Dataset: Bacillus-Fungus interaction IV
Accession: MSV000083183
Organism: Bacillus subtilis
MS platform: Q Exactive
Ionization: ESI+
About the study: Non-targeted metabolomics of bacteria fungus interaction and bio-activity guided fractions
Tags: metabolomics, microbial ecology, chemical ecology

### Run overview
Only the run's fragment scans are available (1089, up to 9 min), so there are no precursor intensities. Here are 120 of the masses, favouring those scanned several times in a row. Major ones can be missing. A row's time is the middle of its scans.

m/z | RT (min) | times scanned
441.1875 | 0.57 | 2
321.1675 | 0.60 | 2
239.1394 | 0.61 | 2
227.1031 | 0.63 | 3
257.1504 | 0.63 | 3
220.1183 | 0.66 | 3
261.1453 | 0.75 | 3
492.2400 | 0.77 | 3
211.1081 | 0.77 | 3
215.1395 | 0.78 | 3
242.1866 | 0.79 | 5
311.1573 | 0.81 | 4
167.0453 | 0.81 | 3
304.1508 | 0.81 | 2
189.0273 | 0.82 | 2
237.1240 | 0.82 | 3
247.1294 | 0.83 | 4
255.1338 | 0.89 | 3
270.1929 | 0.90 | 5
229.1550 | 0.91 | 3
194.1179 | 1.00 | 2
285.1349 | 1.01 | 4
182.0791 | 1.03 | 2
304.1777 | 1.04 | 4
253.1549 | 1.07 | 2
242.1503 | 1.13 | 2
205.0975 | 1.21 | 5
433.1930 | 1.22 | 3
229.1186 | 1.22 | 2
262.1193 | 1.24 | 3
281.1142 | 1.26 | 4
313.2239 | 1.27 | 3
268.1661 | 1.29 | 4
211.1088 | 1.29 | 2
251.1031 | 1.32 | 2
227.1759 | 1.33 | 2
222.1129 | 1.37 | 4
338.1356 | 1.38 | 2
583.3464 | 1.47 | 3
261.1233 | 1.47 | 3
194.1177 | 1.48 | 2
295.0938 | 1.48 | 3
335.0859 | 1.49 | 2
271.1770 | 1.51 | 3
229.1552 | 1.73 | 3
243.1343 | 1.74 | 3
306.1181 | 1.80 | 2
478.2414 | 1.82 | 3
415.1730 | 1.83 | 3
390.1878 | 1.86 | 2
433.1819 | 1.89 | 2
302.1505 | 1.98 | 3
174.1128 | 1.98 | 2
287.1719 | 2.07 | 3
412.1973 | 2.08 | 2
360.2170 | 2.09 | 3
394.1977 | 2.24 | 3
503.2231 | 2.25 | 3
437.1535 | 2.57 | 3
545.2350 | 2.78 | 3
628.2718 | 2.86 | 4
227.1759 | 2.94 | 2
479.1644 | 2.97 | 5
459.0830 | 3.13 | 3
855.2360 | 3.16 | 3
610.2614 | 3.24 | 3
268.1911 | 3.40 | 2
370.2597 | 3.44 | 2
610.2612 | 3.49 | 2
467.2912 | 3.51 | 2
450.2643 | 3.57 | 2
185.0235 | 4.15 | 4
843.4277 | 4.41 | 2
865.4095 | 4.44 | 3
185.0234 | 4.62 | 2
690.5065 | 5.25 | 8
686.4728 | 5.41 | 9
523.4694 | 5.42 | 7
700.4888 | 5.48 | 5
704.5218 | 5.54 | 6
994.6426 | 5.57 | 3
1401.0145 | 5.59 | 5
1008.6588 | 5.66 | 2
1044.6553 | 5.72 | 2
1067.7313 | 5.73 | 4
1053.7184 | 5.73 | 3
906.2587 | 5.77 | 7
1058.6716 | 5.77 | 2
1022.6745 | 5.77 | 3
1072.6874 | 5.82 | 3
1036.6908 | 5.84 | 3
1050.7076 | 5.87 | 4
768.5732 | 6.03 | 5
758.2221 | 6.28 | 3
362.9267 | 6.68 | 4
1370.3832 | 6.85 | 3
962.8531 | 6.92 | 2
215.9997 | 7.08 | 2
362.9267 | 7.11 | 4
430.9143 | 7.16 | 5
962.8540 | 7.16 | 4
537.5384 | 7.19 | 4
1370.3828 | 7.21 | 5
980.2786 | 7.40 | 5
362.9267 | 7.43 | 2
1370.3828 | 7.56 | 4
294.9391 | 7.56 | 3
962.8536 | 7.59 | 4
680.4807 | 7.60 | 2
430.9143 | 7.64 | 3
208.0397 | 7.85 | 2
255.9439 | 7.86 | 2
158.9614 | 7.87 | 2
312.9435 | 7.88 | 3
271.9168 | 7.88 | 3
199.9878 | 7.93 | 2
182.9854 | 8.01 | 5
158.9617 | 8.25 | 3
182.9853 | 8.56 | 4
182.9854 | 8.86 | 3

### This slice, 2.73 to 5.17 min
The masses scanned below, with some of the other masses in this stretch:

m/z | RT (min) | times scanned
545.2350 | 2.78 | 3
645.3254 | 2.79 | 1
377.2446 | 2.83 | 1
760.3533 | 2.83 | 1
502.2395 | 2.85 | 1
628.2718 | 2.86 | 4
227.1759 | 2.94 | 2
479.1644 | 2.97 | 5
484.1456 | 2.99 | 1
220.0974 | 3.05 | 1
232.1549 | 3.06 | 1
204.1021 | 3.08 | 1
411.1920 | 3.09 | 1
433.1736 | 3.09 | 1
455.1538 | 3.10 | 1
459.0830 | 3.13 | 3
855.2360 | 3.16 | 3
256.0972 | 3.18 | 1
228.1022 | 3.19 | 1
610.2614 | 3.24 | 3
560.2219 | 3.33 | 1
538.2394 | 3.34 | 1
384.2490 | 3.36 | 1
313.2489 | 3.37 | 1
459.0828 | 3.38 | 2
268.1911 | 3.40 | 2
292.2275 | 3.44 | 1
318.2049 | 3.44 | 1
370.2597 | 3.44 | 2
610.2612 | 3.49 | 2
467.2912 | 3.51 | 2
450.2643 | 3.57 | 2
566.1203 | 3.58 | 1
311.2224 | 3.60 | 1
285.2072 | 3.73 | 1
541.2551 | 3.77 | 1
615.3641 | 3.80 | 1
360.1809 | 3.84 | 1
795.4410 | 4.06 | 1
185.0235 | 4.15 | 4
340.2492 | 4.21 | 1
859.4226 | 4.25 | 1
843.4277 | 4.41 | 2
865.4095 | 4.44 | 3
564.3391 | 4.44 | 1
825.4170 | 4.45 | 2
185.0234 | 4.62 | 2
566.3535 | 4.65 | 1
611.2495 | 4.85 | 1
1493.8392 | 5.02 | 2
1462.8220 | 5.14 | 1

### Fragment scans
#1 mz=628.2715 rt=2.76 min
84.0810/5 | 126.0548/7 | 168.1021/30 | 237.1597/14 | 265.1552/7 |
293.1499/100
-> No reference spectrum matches. Tentative formulas, best first: C28H42N3O13+, score 0.40. By mass alone: 84.0810 C5H10N+.

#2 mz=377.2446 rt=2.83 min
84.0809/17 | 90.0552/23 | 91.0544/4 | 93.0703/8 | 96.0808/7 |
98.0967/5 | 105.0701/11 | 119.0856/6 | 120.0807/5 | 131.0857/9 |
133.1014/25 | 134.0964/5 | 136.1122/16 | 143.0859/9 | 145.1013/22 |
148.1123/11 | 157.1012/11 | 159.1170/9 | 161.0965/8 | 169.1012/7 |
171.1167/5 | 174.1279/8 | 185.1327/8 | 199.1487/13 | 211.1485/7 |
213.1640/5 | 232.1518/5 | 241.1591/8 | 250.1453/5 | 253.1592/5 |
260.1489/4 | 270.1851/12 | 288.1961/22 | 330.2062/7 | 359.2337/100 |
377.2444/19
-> C21H33N2O4+; most likely C21H32N2O4 as [M+H]+. No structure assigned. Estimated probability 0.71.
Peak formulas, by exact mass:
84.0809: C5H10N+
90.0552: C3H8NO2+
91.0544: C7H7+
93.0703: C7H9+
96.0808: C6H10N+
98.0967: C6H12N+
105.0701: C8H9+
119.0856: C9H11+
120.0807: C8H10N+
131.0857: C10H11+
133.1014: C10H13+
134.0964: C9H12N+
136.1122: C9H14N+
143.0859: C11H11+
145.1013: C11H13+
148.1123: C10H14N+
157.1012: C12H13+
159.1170: C12H15+
161.0965: C11H13O+
169.1012: C13H13+
171.1167: C13H15+
174.1279: C12H16N+
185.1327: C14H17+
199.1487: C15H19+
211.1485: C16H19+
213.1640: C16H21+
241.1591: C17H21O+
253.1592: C18H21O+
270.1851: C18H24NO+
288.1961: C18H26NO2+ (loss of C3H7NO2)
330.2062: C20H28NO3+ (loss of CH5NO)
359.2337: C21H31N2O3+ (loss of H2O)
377.2444: C21H33N2O4+ precursor

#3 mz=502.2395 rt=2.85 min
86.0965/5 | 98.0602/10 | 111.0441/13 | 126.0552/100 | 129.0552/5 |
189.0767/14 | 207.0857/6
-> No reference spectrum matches. Tentative formulas, best first: C22H36N3O10+, score 0.20. By mass alone: 129.0552 C6H9O3+, 126.0552 C6H8NO2+, 111.0441 C6H7O2+, 98.0602 C5H8NO+.

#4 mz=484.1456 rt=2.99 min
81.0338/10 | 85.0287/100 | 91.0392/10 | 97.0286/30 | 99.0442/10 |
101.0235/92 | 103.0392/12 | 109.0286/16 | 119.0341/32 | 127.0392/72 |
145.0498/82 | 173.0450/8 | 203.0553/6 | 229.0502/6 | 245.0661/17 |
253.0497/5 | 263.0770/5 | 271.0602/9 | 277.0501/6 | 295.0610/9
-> C21H26NO12+; most likely C21H22O12 as [M+NH4]+. No structure assigned. Estimated probability 0.99.
Peak formulas, by exact mass:
81.0338: C5H5O+
85.0287: C4H5O2+
91.0392: C3H7O3+
97.0286: C5H5O2+
99.0442: C5H7O2+
101.0235: C4H5O3+
103.0392: C4H7O3+
109.0286: C6H5O2+
119.0341: C4H7O4+
127.0392: C6H7O3+
145.0498: C6H9O4+
173.0450: C7H9O5+
203.0553: C8H11O6+
229.0502: C13H9O4+
245.0661: C10H13O7+
253.0497: C15H9O4+
263.0770: C10H15O8+
271.0602: C15H11O5+

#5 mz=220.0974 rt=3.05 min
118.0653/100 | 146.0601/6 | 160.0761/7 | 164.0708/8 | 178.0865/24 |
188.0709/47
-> Composition C12H14NO3+; not identified further. Estimated probability 1.00.
Peak formulas, by exact mass:
118.0653: C8H8N+
146.0601: C9H8NO+ (loss of C3H6O2)
160.0761: C10H10NO+ (loss of C2H4O2)
164.0708: C9H10NO2+ (loss of C3H4O)
178.0865: C10H12NO2+ (loss of C2H2O)
188.0709: C11H10NO2+ (loss of CH4O)

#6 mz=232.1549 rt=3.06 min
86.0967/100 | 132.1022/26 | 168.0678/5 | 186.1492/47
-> Composition C11H22NO4+; not identified further. Estimated probability 1.00. Class: Carboxylic acids and derivatives.
Peak formulas, by exact mass:
86.0967: C5H12N+
132.1022: C6H14NO2+
186.1492: C10H20NO2+ (loss of CH2O2)

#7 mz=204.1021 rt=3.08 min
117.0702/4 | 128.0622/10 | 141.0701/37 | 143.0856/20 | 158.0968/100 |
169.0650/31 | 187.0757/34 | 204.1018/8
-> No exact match. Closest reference: a known compound, NC(Cc1cccc2ccccc12)C(=O)O ([M+H]+ 216.1019), shifted by -12.0000 (-C). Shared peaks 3, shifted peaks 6. So [M+H]+ of C12H13NO2. The link is tentative.
Peak formulas, by exact mass:
117.0702: C9H9+ (loss of C3H5NO2)
141.0701: C11H9+ (loss of CH5NO2)
143.0856: C11H11+ (loss of CH3NO2)
158.0968: C11H12N+ (loss of CH2O2)
169.0650: C12H9O+ (loss of H2O + NH3)
187.0757: C12H11O2+ (loss of NH3)
204.1018: C12H14NO2+ precursor

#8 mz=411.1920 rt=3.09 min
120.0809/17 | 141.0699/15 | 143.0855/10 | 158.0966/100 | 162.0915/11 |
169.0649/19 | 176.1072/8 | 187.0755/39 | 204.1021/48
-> C23H27N2O5+; most likely C23H26N2O5 as [M+H]+. No structure assigned. Estimated probability 0.97. Class: Carboxylic acids and derivatives.
Peak formulas, by exact mass:
120.0809: C8H10N+
141.0699: C11H9+
143.0855: C11H11+
158.0966: C11H12N+
162.0915: C10H12NO+
169.0649: C12H9O+
176.1072: C11H14NO+
187.0755: C12H11O2+
204.1021: C12H14NO2+

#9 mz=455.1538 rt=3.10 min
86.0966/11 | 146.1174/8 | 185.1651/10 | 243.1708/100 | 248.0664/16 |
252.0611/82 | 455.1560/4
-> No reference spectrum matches. Tentative formulas, best first: C15H28N4O10P+, score 0.12. By mass alone: 86.0966 C5H12N+.

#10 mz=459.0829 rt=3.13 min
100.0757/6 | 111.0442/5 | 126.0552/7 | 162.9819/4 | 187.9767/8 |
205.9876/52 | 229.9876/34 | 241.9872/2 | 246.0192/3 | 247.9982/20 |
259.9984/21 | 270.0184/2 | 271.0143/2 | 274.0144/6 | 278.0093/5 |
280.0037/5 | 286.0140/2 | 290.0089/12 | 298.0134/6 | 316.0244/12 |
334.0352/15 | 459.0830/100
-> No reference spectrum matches. No confident formula. By mass alone: 126.0552 C6H8NO2+, 111.0442 C6H7O2+, 100.0757 C5H10NO+.

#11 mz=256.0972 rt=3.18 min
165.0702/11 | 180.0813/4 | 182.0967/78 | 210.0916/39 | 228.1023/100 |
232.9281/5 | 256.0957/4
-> C15H14NO3+; most likely C15H13NO3 as [M+H]+. No structure assigned. Estimated probability 0.80.
Peak formulas, by exact mass:
165.0702: C13H9+ (loss of C2H5NO3)
180.0813: C13H10N+ (loss of C2H4O3)
182.0967: C13H12N+ (loss of C2H2O3)
210.0916: C14H12NO+ (loss of CH2O2)
228.1023: C14H14NO2+ (loss of CO)
256.0957: C15H14NO3+ precursor
Ranked candidates for C15H13NO3 [M+H]+:
O=Cc1ccc2n1C(Cc1ccccc1)C(=O)OC2 0.31
something else 0.69

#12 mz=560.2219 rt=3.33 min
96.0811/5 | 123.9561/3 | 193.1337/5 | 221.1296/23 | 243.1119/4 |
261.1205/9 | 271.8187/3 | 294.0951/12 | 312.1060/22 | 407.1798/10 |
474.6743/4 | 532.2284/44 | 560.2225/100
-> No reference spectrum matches. No confident formula. Mass differences fit CO to 532.2284. By mass alone: 96.0811 C6H10N+.

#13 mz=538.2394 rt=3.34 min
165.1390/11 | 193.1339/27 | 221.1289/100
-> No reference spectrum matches. Tentative formulas, best first: C25H36N3O10+, score 0.30. By mass alone: 165.1390 C10H17N2+.

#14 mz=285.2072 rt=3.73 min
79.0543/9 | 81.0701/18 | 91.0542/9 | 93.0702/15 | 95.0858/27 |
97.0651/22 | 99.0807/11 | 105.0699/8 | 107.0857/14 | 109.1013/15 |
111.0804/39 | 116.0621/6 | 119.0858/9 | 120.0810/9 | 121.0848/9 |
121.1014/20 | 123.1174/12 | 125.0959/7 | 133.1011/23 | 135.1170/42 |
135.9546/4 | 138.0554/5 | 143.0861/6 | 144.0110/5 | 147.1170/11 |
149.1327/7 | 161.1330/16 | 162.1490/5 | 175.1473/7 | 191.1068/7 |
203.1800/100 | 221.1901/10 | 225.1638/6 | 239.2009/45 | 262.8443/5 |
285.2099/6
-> C16H29O4+; most likely C16H28O4 as [M+H]+. No structure assigned. Estimated probability 0.74.
Peak formulas, by exact mass:
79.0543: C6H7+
81.0701: C6H9+
91.0542: C7H7+
93.0702: C7H9+
95.0858: C7H11+
97.0651: C6H9O+
99.0807: C6H11O+
105.0699: C8H9+
107.0857: C8H11+
109.1013: C8H13+
111.0804: C7H11O+
119.0858: C9H11+
121.1014: C9H13+
123.1174: C9H15+
125.0959: C8H13O+
133.1011: C10H13+
135.1170: C10H15+
143.0861: C11H11+
147.1170: C11H15+
149.1327: C11H17+
203.1800: C15H23+
221.1901: C15H25O+ (loss of CH2O2 + H2O)
239.2009: C15H27O2+ (loss of CH2O2)

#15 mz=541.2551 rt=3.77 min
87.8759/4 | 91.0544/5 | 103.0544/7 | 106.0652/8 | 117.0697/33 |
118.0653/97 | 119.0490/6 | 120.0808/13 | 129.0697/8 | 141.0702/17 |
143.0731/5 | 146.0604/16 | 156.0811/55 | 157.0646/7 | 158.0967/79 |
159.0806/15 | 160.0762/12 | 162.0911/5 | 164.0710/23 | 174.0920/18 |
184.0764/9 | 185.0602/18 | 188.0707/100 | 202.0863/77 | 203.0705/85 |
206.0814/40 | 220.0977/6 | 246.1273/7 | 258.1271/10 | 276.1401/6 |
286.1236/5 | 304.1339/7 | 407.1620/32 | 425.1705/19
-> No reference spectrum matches. Tentative formulas, best first: C29H37N2O8+, score 0.36. By mass alone: 158.0967 C11H12N+, 156.0811 C11H10N+, 141.0702 C11H9+, 129.0697 C10H9+, 120.0808 C8H10N+, 118.0653 C8H8N+, 117.0697 C9H9+, 106.0652 C7H8N+, 103.0544 C8H7+.

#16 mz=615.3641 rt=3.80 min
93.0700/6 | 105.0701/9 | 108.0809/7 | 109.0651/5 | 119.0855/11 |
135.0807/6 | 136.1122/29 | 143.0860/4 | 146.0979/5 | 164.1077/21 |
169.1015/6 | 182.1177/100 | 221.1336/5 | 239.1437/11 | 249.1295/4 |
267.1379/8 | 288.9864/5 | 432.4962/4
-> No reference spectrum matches. Tentative formulas, best first: C34H51N2O8+, score 0.27. By mass alone: 169.1015 C13H13+, 164.1077 C10H14NO+, 136.1122 C9H14N+, 135.0807 C9H11O+, 119.0855 C9H11+, 108.0809 C7H10N+, 105.0701 C8H9+, 93.0700 C7H9+.

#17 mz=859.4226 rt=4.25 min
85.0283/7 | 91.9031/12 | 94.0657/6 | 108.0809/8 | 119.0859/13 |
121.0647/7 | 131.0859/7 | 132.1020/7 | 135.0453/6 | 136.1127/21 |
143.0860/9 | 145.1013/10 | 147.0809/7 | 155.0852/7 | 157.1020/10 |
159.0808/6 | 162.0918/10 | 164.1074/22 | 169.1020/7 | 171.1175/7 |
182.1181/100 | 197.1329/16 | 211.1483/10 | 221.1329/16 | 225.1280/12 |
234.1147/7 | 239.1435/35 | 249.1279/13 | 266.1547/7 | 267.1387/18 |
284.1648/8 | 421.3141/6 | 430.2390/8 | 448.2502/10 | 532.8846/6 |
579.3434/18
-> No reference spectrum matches. No confident formula. By mass alone: 171.1175 C13H15+, 169.1020 C13H13+, 164.1074 C10H14NO+, 157.1020 C12H13+, 155.0852 C12H11+, 145.1013 C11H13+, 143.0860 C11H11+, 136.1127 C9H14N+, 132.1020 C6H14NO2+, 131.0859 C10H11+, 119.0859 C9H11+, 108.0809 C7H10N+, 94.0657 C6H8N+, 85.0283 C4H5O2+.

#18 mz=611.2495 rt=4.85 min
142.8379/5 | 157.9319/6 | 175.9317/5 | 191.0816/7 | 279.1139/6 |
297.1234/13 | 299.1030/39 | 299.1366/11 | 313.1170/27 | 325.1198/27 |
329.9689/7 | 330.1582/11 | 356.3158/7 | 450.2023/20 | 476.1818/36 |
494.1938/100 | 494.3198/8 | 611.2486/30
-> Best ion formula, uncertain: C34H35N4O7+. Estimated probability 0.75. Class: Tetrapyrroles and derivatives.
Peak formulas, by exact mass:
191.0816: C10H11N2O2+
279.1139: C17H15N2O2+
297.1234: C17H17N2O3+
299.1030: C16H15N2O4+
313.1170: C14H19NO7+•
325.1198: C18H17N2O4+
330.1582: C18H22N2O4+•
450.2023: C25H28N3O5+
476.1818: C26H26N3O6+
494.1938: C26H28N3O7+
611.2486: C34H35N4O7+ precursor
Ranked candidates for C34H34N4O7 [M+H]+:
C=CC1=C(C)C(C=c2[nH]c(=Cc3[nH]c(C(=O)c4[nH]c(C=O)c(C)c4C=C)c(C)c3CCC(=O)O)c(CCC(=O)O)c2C)=NC1=O 0.34
C=CC1=C(C)C(=O)N=C1C=c1[nH]c(=Cc2[nH]c(C(=O)c3[nH]c(C=O)c(C=C)c3C)c(C)c2CCC(=O)O)c(CCC(=O)O)c1C 0.22
C=CC1=C(C)C(=O)N=C1C=c1[nH]c(=CC2N=C(C(=O)c3[nH]c(C=O)c(C=C)c3C)C(C)=C2CCC(=O)O)c(CCC(=O)O)c1C 0.14
something else 0.30

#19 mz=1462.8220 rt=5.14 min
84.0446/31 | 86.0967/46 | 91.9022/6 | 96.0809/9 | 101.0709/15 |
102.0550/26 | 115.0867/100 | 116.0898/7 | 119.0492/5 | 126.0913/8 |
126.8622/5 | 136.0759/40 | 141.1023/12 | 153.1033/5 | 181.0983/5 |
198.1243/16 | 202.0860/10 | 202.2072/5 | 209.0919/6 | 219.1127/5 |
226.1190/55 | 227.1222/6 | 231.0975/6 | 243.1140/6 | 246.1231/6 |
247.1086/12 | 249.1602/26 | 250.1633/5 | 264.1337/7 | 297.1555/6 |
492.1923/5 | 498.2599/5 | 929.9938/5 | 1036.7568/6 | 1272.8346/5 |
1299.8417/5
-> C72H112N13O19+; most likely C72H111N13O19 as [M+H]+. No structure assigned. Estimated probability 0.84.
Peak formulas, by exact mass:
84.0446: C4H6NO+
86.0967: C5H12N+
96.0809: C6H10N+
101.0709: C4H9N2O+
102.0550: C4H8NO2+
115.0867: C5H11N2O+
119.0492: C8H7O+
126.0913: C7H12NO+
136.0759: C8H10NO+
141.1023: C7H13N2O+
153.1033: C8H13N2O+
181.0983: C9H13N2O2+
198.1243: C9H16N3O2+
202.0860: C12H12NO2+
209.0919: C10H13N2O3+
219.1127: C12H15N2O2+
226.1190: C10H16N3O3+
231.0975: C9H15N2O5+
243.1140: C14H15N2O2+
247.1086: C13H15N2O3+
249.1602: C14H21N2O2+
264.1337: C13H18N3O3+
1299.8417: C69H111N12O12+
Ranked candidates for C72H111N13O19 [M+H]+:
CCCCCCCCCCCCCC(O)CC(=O)NC(CCC(=O)O)C(=O)NC(CCCN)C(=O)NC1Cc2ccc(cc2)NC(=O)C(C(C)CC)NC(=O)C(Cc2ccc(O)cc2)NC(=O)C(CCC(N)=O)NC(=O)C2CCCN2C(=O)C(C)NC(=O)C(CCC(=O)O)NC(=O)C(C(C)O)NC1=O 0.15
something else 0.85

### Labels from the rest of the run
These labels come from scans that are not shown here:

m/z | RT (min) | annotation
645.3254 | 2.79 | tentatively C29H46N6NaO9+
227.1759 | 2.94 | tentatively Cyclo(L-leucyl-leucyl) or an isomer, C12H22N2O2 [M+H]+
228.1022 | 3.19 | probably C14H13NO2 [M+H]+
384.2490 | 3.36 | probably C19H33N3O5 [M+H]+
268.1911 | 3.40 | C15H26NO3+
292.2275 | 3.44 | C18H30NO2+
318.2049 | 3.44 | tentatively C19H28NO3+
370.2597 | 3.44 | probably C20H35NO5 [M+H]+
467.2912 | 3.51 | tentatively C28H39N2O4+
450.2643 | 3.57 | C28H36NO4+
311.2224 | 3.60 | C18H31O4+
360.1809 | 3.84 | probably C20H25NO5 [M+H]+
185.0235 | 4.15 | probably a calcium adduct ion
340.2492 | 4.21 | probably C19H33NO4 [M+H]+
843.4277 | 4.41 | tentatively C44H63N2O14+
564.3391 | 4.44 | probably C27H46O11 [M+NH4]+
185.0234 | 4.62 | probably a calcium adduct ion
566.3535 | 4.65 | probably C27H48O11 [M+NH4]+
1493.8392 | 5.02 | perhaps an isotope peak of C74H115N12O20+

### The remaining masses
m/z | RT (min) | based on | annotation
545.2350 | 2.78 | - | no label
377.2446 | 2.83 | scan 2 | probably C21H32N2O4 [M+H]+
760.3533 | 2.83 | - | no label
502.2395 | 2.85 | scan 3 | no label
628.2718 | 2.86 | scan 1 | no label
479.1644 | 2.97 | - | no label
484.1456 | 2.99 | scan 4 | probably C21H22O12 [M+NH4]+
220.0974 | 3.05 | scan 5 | C12H14NO3+
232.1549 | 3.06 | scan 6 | C11H22NO4+
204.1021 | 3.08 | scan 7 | probably C12H13NO2 [M+H]+
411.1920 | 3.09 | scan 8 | probably C23H26N2O5 [M+H]+
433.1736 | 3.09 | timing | probably [M+Na]+ of the molecule that gives 411.1920 (C23H26N2O5)
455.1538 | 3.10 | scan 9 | no label
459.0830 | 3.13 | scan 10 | no label
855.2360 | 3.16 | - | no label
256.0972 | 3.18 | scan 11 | probably C15H13NO3 [M+H]+
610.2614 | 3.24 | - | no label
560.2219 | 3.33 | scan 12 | no label
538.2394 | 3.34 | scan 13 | no label
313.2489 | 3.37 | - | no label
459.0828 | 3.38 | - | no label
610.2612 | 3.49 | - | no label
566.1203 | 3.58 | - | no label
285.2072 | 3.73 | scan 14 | probably C16H28O4 [M+H]+
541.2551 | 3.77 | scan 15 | no label
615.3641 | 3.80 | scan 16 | no label
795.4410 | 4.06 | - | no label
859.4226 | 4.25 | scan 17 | no label
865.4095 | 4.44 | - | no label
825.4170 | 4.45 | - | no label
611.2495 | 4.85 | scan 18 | tentatively C34H35N4O7+
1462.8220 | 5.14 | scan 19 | probably C72H111N13O19 [M+H]+

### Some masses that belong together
- At 3.09 min, 2 masses probably come from one molecule, C23H26N2O5: 411.1920 [M+H]+ and 433.1736 [M+Na]+.